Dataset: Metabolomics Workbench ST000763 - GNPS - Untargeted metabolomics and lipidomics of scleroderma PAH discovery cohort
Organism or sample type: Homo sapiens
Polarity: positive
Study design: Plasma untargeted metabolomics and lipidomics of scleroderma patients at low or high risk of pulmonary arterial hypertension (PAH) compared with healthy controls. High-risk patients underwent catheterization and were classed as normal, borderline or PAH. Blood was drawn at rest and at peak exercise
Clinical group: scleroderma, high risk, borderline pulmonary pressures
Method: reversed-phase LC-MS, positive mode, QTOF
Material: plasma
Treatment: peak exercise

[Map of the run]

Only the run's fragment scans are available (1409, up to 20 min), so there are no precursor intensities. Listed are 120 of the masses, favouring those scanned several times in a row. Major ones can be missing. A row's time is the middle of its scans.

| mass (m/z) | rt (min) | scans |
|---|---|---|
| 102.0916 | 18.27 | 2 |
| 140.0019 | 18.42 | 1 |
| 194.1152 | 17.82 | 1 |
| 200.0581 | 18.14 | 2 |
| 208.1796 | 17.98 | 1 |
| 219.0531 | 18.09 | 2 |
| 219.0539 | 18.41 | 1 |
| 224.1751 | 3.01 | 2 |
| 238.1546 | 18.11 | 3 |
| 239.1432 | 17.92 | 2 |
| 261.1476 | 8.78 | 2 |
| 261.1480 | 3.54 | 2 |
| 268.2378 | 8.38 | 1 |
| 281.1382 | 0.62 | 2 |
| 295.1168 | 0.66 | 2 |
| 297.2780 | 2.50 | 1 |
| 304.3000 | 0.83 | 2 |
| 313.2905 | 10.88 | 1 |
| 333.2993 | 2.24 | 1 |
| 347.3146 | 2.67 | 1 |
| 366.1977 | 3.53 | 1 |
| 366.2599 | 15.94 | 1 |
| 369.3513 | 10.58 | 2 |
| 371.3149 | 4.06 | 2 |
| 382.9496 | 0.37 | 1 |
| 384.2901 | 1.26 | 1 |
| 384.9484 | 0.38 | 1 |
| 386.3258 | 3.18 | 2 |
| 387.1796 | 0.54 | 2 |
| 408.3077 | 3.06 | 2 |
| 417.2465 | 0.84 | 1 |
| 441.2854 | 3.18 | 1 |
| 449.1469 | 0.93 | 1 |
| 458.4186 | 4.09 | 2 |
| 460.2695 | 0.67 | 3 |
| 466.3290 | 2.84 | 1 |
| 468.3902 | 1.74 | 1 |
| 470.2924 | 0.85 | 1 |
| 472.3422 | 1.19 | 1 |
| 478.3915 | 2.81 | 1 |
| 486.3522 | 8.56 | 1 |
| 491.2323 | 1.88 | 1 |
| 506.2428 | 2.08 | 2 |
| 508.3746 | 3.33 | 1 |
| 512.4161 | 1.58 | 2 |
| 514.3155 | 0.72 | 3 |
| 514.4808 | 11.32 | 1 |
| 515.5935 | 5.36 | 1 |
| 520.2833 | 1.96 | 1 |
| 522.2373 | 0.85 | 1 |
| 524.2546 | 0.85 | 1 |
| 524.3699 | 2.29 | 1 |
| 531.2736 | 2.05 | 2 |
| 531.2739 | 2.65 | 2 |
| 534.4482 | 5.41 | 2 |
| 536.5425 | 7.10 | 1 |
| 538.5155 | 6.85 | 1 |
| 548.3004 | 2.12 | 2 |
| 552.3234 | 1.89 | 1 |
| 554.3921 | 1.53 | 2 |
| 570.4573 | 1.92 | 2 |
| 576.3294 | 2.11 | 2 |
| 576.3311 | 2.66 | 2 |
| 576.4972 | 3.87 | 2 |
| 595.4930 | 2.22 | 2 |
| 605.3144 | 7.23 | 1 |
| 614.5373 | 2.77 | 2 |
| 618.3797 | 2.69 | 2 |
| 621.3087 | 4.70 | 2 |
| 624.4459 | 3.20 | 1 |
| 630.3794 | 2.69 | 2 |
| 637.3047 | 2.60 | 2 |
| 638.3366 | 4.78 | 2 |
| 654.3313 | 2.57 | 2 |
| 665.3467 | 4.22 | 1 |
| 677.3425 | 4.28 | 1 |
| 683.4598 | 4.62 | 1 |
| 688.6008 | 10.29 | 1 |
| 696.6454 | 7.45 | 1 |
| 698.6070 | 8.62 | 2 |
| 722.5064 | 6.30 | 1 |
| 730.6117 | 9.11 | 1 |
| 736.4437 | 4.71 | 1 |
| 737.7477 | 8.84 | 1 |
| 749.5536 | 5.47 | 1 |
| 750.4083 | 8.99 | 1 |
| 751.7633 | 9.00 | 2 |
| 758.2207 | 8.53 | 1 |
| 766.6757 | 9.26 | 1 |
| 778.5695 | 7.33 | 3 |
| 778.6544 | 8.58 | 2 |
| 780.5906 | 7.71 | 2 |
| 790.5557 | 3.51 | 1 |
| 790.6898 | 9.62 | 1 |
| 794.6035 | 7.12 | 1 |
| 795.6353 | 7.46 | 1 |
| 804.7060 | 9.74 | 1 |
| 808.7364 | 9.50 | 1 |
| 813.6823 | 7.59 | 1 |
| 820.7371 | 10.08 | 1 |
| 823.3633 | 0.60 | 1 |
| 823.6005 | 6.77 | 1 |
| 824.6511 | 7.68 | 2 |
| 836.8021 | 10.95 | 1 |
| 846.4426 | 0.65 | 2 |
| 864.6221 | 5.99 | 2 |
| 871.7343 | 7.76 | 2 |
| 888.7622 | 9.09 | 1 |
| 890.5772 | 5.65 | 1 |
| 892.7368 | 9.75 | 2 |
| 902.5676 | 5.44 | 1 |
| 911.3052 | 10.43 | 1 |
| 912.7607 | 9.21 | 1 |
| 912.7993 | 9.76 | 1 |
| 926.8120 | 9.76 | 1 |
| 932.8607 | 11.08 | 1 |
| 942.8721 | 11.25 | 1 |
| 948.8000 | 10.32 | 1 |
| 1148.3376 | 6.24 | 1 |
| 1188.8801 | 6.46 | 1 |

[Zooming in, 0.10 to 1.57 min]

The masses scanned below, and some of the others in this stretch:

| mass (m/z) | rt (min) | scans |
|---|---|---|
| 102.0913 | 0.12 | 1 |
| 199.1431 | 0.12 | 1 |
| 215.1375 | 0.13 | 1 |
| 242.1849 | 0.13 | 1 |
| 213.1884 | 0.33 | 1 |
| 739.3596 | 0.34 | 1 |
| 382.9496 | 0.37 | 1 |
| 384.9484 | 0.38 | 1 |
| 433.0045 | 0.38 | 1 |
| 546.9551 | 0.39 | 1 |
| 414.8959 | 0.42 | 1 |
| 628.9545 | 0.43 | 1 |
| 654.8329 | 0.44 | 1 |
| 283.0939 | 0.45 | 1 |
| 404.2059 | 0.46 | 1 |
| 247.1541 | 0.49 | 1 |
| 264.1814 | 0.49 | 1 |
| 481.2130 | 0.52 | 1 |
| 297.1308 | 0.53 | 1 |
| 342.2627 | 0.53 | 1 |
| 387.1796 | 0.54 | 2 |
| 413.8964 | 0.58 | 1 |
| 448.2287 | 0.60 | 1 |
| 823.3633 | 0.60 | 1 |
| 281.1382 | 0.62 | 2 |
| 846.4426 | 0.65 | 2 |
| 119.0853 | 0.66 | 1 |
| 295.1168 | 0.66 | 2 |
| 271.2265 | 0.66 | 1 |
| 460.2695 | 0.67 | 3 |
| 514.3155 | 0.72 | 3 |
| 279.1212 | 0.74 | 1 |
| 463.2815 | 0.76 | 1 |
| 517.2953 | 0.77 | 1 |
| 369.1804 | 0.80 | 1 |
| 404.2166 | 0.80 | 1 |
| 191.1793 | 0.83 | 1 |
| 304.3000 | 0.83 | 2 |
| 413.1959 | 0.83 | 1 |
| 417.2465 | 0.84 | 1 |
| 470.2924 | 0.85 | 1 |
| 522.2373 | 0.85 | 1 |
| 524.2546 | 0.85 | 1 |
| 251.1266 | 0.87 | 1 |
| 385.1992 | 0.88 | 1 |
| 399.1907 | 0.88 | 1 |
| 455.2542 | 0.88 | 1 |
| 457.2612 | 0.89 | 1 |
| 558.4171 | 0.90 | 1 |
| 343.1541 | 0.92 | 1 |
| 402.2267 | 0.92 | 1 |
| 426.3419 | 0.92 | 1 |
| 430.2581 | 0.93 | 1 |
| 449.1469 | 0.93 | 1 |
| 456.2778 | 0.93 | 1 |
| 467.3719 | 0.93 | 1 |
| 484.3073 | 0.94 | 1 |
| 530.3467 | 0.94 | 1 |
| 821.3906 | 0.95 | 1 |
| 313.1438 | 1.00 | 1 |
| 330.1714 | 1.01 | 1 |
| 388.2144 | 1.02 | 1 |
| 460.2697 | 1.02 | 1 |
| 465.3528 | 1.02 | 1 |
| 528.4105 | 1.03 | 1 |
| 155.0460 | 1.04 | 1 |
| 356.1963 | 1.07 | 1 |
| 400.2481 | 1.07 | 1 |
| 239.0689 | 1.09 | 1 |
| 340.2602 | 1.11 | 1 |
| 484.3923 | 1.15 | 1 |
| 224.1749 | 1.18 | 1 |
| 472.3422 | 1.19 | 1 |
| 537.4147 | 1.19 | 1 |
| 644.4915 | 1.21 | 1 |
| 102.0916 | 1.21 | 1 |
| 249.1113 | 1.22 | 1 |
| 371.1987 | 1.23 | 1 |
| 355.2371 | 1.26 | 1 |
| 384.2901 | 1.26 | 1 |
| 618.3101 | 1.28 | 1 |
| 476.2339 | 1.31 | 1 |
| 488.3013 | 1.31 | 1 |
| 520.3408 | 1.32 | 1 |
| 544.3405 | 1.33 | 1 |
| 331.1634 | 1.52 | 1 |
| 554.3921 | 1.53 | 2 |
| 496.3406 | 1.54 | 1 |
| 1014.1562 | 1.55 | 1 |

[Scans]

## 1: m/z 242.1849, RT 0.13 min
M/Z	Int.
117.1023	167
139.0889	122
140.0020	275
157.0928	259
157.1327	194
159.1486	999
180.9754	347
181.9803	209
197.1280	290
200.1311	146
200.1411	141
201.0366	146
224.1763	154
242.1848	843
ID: Neutral losses: C2H7N to 197.1280. Fragments with one fitting formula: 117.1023 C5H13N2O+. No confident formula. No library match.

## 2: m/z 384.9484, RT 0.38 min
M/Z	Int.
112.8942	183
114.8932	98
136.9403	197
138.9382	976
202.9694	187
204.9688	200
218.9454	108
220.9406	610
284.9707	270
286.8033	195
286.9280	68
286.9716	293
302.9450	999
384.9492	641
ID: Likely inorganic or metal-containing ion. Confidence 0.80.

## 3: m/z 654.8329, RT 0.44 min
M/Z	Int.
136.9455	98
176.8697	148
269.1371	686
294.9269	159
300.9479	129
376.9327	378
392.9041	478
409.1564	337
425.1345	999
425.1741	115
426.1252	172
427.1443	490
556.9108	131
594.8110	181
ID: Likely inorganic or metal-containing ion. This scan alone may not settle the call. Confidence 0.75.

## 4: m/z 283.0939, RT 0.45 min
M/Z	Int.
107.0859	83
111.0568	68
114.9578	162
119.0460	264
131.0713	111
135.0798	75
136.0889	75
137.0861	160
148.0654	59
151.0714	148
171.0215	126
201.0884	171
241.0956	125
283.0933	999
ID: Fragments with one fitting formula: 131.0713 C6H11O3+, 107.0859 C8H11+. No confident formula. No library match.

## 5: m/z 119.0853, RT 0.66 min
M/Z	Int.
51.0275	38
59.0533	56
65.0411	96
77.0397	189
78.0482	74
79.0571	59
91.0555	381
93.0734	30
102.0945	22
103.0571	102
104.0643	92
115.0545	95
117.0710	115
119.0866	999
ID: Composition C9H11+; not identified further. May be an in-source fragment.

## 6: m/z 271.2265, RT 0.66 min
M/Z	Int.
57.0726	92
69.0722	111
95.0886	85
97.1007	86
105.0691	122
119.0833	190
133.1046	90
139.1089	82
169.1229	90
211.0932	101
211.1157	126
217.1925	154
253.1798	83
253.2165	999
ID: Ion C16H31O3+, likely [M+H]+ of C16H30O3; structure open. Confidence 0.77.
Assigned peaks: 97.1007 C7H13+ (C9H18O3 lost); 105.0691 C8H9+; 169.1229 C10H17O2+ (C6H14O lost); 253.2165 C16H29O2+ (H2O lost)

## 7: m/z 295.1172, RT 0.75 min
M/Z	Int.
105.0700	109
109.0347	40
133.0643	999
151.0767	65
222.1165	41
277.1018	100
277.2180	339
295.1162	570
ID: Tentative composition C15H19O6+. This scan alone may not settle the call. Confidence 0.78.
Assigned peaks: 105.0700 C8H9+ (C7H10O6 lost); 133.0643 C9H9O+ (C6H10O5 lost); 295.1162 C15H19O6+ precursor

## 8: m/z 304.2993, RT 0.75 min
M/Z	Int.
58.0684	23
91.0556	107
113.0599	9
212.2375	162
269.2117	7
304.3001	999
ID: Composition C21H38N+; not identified further. Confidence 0.98. Class: Benzene and substituted derivatives. This scan alone may not settle the call.
Assigned peaks: 212.2375 C14H30N+ (C7H8 lost); 304.3001 C21H38N+ precursor

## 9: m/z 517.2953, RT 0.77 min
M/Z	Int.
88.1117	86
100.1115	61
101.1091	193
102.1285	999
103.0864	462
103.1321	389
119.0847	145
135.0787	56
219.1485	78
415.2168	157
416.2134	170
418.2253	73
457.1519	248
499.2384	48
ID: Fragments with one fitting formula: 103.0864 C4H11N2O+, 102.1285 C6H16N+, 100.1115 C6H14N+, 88.1117 C5H14N+. No confident formula. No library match.

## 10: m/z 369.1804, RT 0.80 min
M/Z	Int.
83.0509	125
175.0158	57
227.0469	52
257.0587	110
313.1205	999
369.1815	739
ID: Tentative composition C21H25N2O4+. This scan alone may not settle the call. Confidence 0.71.
Assigned peaks: 313.1205 C17H17N2O4+ (C4H8 lost); 369.1815 C21H25N2O4+ precursor

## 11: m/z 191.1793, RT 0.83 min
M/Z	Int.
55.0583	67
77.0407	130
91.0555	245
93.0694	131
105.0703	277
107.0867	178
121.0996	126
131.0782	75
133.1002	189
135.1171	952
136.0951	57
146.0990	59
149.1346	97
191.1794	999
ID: Composition C14H23+; not identified further. This scan alone may not settle the call. Confidence 0.97.
Assigned peaks: 93.0694 C7H9+ (C7H14 lost); 105.0703 C8H9+ (C6H14 lost); 107.0867 C8H11+ (C6H12 lost); 135.1171 C10H15+ (C4H8 lost); 191.1794 C14H23+ precursor

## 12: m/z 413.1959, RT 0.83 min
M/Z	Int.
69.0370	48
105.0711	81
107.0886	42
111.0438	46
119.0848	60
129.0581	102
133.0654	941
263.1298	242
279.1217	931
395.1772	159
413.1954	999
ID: Ion C24H29O6+, likely [M+H]+ of C24H28O6; structure open. Confidence 0.89.
Assigned peaks: 111.0438 C6H7O2+; 119.0848 C9H11+; 133.0654 C9H9O+; 279.1217 C15H19O5+ (C9H10O lost); 413.1954 C24H29O6+ precursor

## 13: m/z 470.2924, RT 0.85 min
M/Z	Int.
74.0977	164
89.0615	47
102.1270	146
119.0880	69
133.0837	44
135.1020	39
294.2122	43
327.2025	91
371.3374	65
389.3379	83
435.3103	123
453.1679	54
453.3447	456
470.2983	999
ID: Fragments with one fitting formula: 135.1020 C6H15O3+, 102.1270 C6H16N+. No confident formula. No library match.

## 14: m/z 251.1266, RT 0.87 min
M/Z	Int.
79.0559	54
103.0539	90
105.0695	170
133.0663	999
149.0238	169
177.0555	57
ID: Neutral losses: C6H10O4 to 105.0695. Fragments with one fitting formula: 105.0695 C8H9+, 103.0539 C8H7+. No confident formula. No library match.

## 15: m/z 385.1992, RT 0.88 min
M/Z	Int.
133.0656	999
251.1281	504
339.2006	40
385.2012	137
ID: Ion C23H29O5+, likely [M+H]+ of C23H28O5; structure open. Confidence 0.86.
Assigned peaks: 133.0656 C9H9O+; 251.1281 C14H19O4+ (C9H10O lost); 385.2012 C23H29O5+ precursor

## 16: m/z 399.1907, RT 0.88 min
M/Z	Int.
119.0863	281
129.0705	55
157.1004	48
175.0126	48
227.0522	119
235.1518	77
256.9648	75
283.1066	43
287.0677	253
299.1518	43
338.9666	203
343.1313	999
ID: Fragments with one fitting formula: 129.0705 C10H9+, 119.0863 C9H11+. No confident formula. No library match.

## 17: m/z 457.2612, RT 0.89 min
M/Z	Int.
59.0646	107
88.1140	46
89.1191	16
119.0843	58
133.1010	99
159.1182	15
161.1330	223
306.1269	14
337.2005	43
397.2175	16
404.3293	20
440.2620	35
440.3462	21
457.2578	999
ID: Fragments with one fitting formula: 161.1330 C12H17+, 133.1010 C10H13+. No confident formula. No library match.

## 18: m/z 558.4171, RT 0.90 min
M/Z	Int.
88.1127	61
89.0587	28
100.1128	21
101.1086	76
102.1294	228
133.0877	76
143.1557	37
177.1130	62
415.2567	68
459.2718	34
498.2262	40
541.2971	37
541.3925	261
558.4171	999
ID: Neutral losses: NH3 to 541.3925. Fragments with one fitting formula: 100.1128 C6H14N+, 88.1127 C5H14N+. No confident formula. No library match.

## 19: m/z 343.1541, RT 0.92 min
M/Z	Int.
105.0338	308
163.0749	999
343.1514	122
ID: [M+H]+ of C20H22O5; best candidate, uncertain: Di(propylene glycol) dibenzoate, CC(COCC(C)OC(=O)c1ccccc1)OC(=O)c1ccccc1. Confidence 0.69.
Assigned peaks: 105.0338 C7H5O+; 163.0749 C10H11O2+ (C10H12O3 lost); 343.1514 C20H23O5+ precursor
Structure candidates for C20H22O5 [M+H]+, most likely first: Di(propylene glycol) dibenzoate, CC(COCC(C)OC(=O)c1ccccc1)OC(=O)c1ccccc1: 0.69; 2-(2-benzoyloxypropoxy)propyl benzoate, CC(COC(=O)c1ccccc1)OCC(C)OC(=O)c1ccccc1: 0.09; 3-(3-benzoyloxypropoxy)propyl benzoate, O=C(OCCCOCCCOC(=O)c1ccccc1)c1ccccc1: 0.08; 2-(1-benzoyloxypropan-2-yloxy)propyl benzoate, CC(COC(=O)c1ccccc1)OC(C)COC(=O)c1ccccc1: 0.08; something else: 0.06

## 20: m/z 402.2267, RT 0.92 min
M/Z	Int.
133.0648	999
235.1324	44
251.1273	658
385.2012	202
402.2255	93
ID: Appears at about the same time as scan 15, and the two masses fit one molecule, C23H28O5, as [M+H]+ there and [M+NH4]+ here. That would make the ion C23H32NO5+.
Assigned peaks: 133.0648 C9H9O+; 235.1324 C14H19O3+ (C9H13NO2 lost); 251.1273 C14H19O4+ (C9H13NO lost); 385.2012 C23H29O5+ (NH3 lost); 402.2255 C23H32NO5+ precursor

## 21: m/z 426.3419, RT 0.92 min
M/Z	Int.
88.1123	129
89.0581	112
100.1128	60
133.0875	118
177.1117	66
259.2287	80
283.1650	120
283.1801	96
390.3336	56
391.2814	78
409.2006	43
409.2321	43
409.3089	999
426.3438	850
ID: Tentative composition C21H48NO7+. This scan alone may not settle the call.

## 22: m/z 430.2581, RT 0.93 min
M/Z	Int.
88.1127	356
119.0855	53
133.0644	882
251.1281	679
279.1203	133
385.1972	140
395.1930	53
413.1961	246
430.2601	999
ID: Fragments with one fitting formula: 119.0855 C9H11+, 88.1127 C5H14N+. No confident formula. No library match.

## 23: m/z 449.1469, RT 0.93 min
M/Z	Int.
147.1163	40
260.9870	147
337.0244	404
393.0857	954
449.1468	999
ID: Tentative composition C19H31O8P2+. This scan alone may not settle the call. Confidence 0.65.
Assigned peaks: 147.1163 C11H15+; 337.0244 C11H15O8P2+ (C8H16 lost); 393.0857 C15H23O8P2+ (C4H8 lost); 449.1468 C19H31O8P2+ precursor
Structure candidates for C19H30O8P2 [M+H]+, most likely first: CC(C)(C)c1ccc(OP2(=O)OCC3(COP(=O)(O)OC3)CO2)c(C(C)(C)C)c1: 0.32; something else: 0.68

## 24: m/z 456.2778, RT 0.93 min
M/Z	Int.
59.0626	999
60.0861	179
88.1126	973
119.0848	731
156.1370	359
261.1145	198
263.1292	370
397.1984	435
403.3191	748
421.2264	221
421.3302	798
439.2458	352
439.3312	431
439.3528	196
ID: Fragments with one fitting formula: 119.0848 C9H11+, 88.1126 C5H14N+. No confident formula. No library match.

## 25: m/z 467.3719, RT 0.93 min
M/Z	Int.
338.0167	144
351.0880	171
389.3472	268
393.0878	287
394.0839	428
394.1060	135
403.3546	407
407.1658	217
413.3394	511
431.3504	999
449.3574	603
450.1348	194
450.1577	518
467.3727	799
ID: Tentative composition C28H51O5+. This scan alone may not settle the call.

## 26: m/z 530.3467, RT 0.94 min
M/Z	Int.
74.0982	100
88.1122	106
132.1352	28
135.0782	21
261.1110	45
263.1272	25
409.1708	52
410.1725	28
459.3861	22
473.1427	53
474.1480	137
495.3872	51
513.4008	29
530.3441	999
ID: Fragments with one fitting formula: 88.1122 C5H14N+. No confident formula. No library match.

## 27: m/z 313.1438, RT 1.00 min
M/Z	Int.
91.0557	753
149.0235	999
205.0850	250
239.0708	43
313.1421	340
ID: Likely Benzyl butyl phthalate, CCCCOC(=O)c1ccccc1C(=O)OCc1ccccc1 or a close isomer (C19H20O4, [M+H]+). Confidence 0.81.
Assigned peaks: 149.0235 C8H5O3+ (C11H16O lost); 205.0850 C12H13O3+ (C7H8O lost); 239.0708 C15H11O3+ (C4H10O lost); 313.1421 C19H21O4+ precursor
Structure candidates for C19H20O4 [M+H]+, most likely first: Benzyl butyl phthalate, CCCCOC(=O)c1ccccc1C(=O)OCc1ccccc1: 0.45; something else: 0.55

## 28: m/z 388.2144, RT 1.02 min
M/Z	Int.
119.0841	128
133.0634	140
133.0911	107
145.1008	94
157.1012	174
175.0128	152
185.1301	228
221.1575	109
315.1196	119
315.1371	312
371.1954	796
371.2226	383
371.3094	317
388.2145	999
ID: Fragments with one fitting formula: 157.1012 C12H13+, 145.1008 C11H13+. No confident formula. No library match.

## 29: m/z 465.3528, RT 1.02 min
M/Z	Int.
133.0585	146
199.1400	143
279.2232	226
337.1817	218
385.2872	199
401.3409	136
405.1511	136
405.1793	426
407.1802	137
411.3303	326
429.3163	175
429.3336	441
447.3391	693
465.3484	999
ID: Neutral losses: 2 H2O to 429.3336. No confident formula. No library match.

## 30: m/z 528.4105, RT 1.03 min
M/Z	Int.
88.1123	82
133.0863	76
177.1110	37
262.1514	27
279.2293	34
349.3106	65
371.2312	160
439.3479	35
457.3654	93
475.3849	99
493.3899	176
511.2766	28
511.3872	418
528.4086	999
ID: Tentative composition C26H58NO9+. Confidence 0.83.
Assigned peaks: 133.0863 C6H13O3+; 349.3106 C23H41O2+; 511.3872 C26H55O9+ (NH3 lost); 528.4086 C26H58NO9+ precursor

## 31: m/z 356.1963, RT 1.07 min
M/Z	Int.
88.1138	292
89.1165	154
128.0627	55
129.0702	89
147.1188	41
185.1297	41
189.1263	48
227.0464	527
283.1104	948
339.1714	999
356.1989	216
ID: Neutral losses: NH3 to 339.1714. Fragments with one fitting formula: 129.0702 C10H9+. No confident formula. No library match.

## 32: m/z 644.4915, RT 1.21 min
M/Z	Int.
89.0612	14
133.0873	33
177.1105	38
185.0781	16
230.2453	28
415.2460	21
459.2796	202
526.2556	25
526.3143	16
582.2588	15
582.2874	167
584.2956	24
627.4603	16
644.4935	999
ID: Tentative composition C32H70NO11+.

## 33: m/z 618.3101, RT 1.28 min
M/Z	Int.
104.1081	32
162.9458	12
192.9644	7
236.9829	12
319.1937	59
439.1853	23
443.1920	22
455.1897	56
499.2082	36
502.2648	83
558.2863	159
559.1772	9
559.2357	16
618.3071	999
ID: Neutral losses: C3H9N to 559.2357. Fragments with one fitting formula: 104.1081 C5H14NO+. Possible markers: 104.1081 (choline). No confident formula. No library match.

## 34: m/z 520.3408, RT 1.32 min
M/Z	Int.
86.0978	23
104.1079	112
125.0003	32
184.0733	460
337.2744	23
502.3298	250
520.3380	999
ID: [M+H]+ of LPC 18:2, C26H50NO7P (rule-based lipid annotation). The chain is known only by its carbons and double bonds.
Assigned peaks: 104.1079 C5H14NO+; 125.0003 C2H6O4P+; 184.0733 C5H15NO4P+; 337.2744 C21H37O3+ (C5H14NO4P lost); 502.3298 C26H49NO6P+ (H2O lost); 520.3380 C26H51NO7P+ precursor

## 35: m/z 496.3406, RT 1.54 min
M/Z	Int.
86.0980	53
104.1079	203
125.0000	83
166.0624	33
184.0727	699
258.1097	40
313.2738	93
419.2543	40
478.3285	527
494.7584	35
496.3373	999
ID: [M+H]+ of LPC 16:0, C24H50NO7P (rule-based lipid annotation). Branching and the place of the chain on the backbone are not determined.
Assigned peaks: 104.1079 C5H14NO+; 125.0000 C2H6O4P+; 166.0624 C5H13NO3P+; 184.0727 C5H15NO4P+; 258.1097 C8H21NO6P+; 313.2738 C19H37O3+ (C5H14NO4P lost); 419.2543 C21H40O6P+; 478.3285 C24H49NO6P+ (H2O lost); 496.3373 C24H51NO7P+ precursor

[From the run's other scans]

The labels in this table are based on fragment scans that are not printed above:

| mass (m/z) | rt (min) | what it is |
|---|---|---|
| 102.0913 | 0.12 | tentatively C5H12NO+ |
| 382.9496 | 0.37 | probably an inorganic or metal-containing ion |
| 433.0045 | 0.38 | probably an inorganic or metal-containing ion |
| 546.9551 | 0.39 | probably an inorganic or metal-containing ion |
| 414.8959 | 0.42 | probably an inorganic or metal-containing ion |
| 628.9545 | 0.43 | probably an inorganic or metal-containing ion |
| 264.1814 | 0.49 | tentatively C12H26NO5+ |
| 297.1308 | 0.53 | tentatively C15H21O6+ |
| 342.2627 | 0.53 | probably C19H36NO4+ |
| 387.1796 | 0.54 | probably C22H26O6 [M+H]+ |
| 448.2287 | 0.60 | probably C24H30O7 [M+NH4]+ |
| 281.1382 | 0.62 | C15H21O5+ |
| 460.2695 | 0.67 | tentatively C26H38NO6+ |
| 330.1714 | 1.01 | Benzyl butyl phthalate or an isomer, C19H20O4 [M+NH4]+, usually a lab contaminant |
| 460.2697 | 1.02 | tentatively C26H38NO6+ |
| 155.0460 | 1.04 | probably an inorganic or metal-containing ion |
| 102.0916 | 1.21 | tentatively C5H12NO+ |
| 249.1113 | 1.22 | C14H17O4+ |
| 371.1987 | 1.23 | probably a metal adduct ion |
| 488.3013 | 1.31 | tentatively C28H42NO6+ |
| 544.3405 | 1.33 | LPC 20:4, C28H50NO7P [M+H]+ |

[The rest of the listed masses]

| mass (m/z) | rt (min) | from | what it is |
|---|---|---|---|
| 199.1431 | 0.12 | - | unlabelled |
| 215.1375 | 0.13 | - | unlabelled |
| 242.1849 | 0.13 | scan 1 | unlabelled |
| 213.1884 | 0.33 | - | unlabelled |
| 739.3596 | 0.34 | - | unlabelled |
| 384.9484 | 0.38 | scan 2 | probably an inorganic or metal-containing ion |
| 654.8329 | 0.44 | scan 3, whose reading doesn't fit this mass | unlabelled |
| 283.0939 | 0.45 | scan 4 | unlabelled |
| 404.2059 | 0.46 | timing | probably [M+NH4]+ of the molecule that gives 387.1796 (C22H26O6) |
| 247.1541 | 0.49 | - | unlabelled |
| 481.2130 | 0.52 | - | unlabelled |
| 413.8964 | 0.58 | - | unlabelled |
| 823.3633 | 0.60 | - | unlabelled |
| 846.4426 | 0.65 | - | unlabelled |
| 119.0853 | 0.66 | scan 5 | probably C9H11+ |
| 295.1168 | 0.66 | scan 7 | tentatively C15H19O6+ |
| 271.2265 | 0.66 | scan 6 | probably C16H30O3 [M+H]+ |
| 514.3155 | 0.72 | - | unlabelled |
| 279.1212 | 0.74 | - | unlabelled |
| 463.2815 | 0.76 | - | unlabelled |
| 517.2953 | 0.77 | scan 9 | unlabelled |
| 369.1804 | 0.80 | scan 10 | tentatively C21H25N2O4+ |
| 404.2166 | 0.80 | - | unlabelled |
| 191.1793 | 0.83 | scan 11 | probably C14H23+ |
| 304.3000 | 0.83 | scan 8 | probably C21H38N+ |
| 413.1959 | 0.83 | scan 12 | probably C24H28O6 [M+H]+ |
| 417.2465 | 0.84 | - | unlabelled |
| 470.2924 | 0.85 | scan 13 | unlabelled |
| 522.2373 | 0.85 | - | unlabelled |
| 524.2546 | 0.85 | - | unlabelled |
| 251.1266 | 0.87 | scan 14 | unlabelled |
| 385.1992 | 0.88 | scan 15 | probably C23H28O5 [M+H]+ |
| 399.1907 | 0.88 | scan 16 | unlabelled |
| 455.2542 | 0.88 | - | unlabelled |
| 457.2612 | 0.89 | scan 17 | unlabelled |
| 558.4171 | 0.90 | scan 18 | unlabelled |
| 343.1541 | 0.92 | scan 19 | tentatively Di(propylene glycol) dibenzoate, C20H22O5 [M+H]+, usually a lab contaminant |
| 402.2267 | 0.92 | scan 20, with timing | probably [M+NH4]+ of the molecule that gives 385.1992 (C23H28O5) |
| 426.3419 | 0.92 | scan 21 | tentatively C21H48NO7+ |
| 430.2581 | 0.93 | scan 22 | unlabelled |
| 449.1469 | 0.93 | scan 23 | tentatively C19H31O8P2+ |
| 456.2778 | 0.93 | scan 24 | unlabelled |
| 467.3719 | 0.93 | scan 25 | tentatively C28H51O5+ |
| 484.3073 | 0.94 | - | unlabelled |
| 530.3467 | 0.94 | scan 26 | unlabelled |
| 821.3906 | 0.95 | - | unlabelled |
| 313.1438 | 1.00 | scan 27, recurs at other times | likely Benzyl butyl phthalate or an isomer, C19H20O4 [M+H]+, usually a lab contaminant (perhaps background, or a peak's tail) |
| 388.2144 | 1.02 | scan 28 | unlabelled |
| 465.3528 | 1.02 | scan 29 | unlabelled |
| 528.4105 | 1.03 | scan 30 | tentatively C26H58NO9+ |
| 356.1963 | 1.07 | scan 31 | unlabelled |
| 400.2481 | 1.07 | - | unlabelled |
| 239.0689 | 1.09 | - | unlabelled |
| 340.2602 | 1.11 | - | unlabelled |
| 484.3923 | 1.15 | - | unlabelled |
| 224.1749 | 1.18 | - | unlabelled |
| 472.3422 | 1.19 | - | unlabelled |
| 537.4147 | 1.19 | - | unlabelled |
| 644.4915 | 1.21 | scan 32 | tentatively C32H70NO11+ |
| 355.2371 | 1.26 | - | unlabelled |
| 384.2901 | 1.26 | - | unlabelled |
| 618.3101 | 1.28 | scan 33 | unlabelled |
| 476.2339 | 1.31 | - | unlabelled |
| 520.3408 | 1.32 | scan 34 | LPC 18:2, C26H50NO7P [M+H]+ |
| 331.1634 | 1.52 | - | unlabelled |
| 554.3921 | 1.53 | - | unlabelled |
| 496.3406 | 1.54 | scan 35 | LPC 16:0, C24H50NO7P [M+H]+ |
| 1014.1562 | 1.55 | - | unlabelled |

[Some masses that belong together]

- At 0.54 min, 2 masses probably come from one molecule, C22H26O6: 387.1796 [M+H]+ and 404.2059 [M+NH4]+.
- At 0.88 min, 2 masses probably come from one molecule, C23H28O5: 385.1992 [M+H]+ and 402.2267 [M+NH4]+.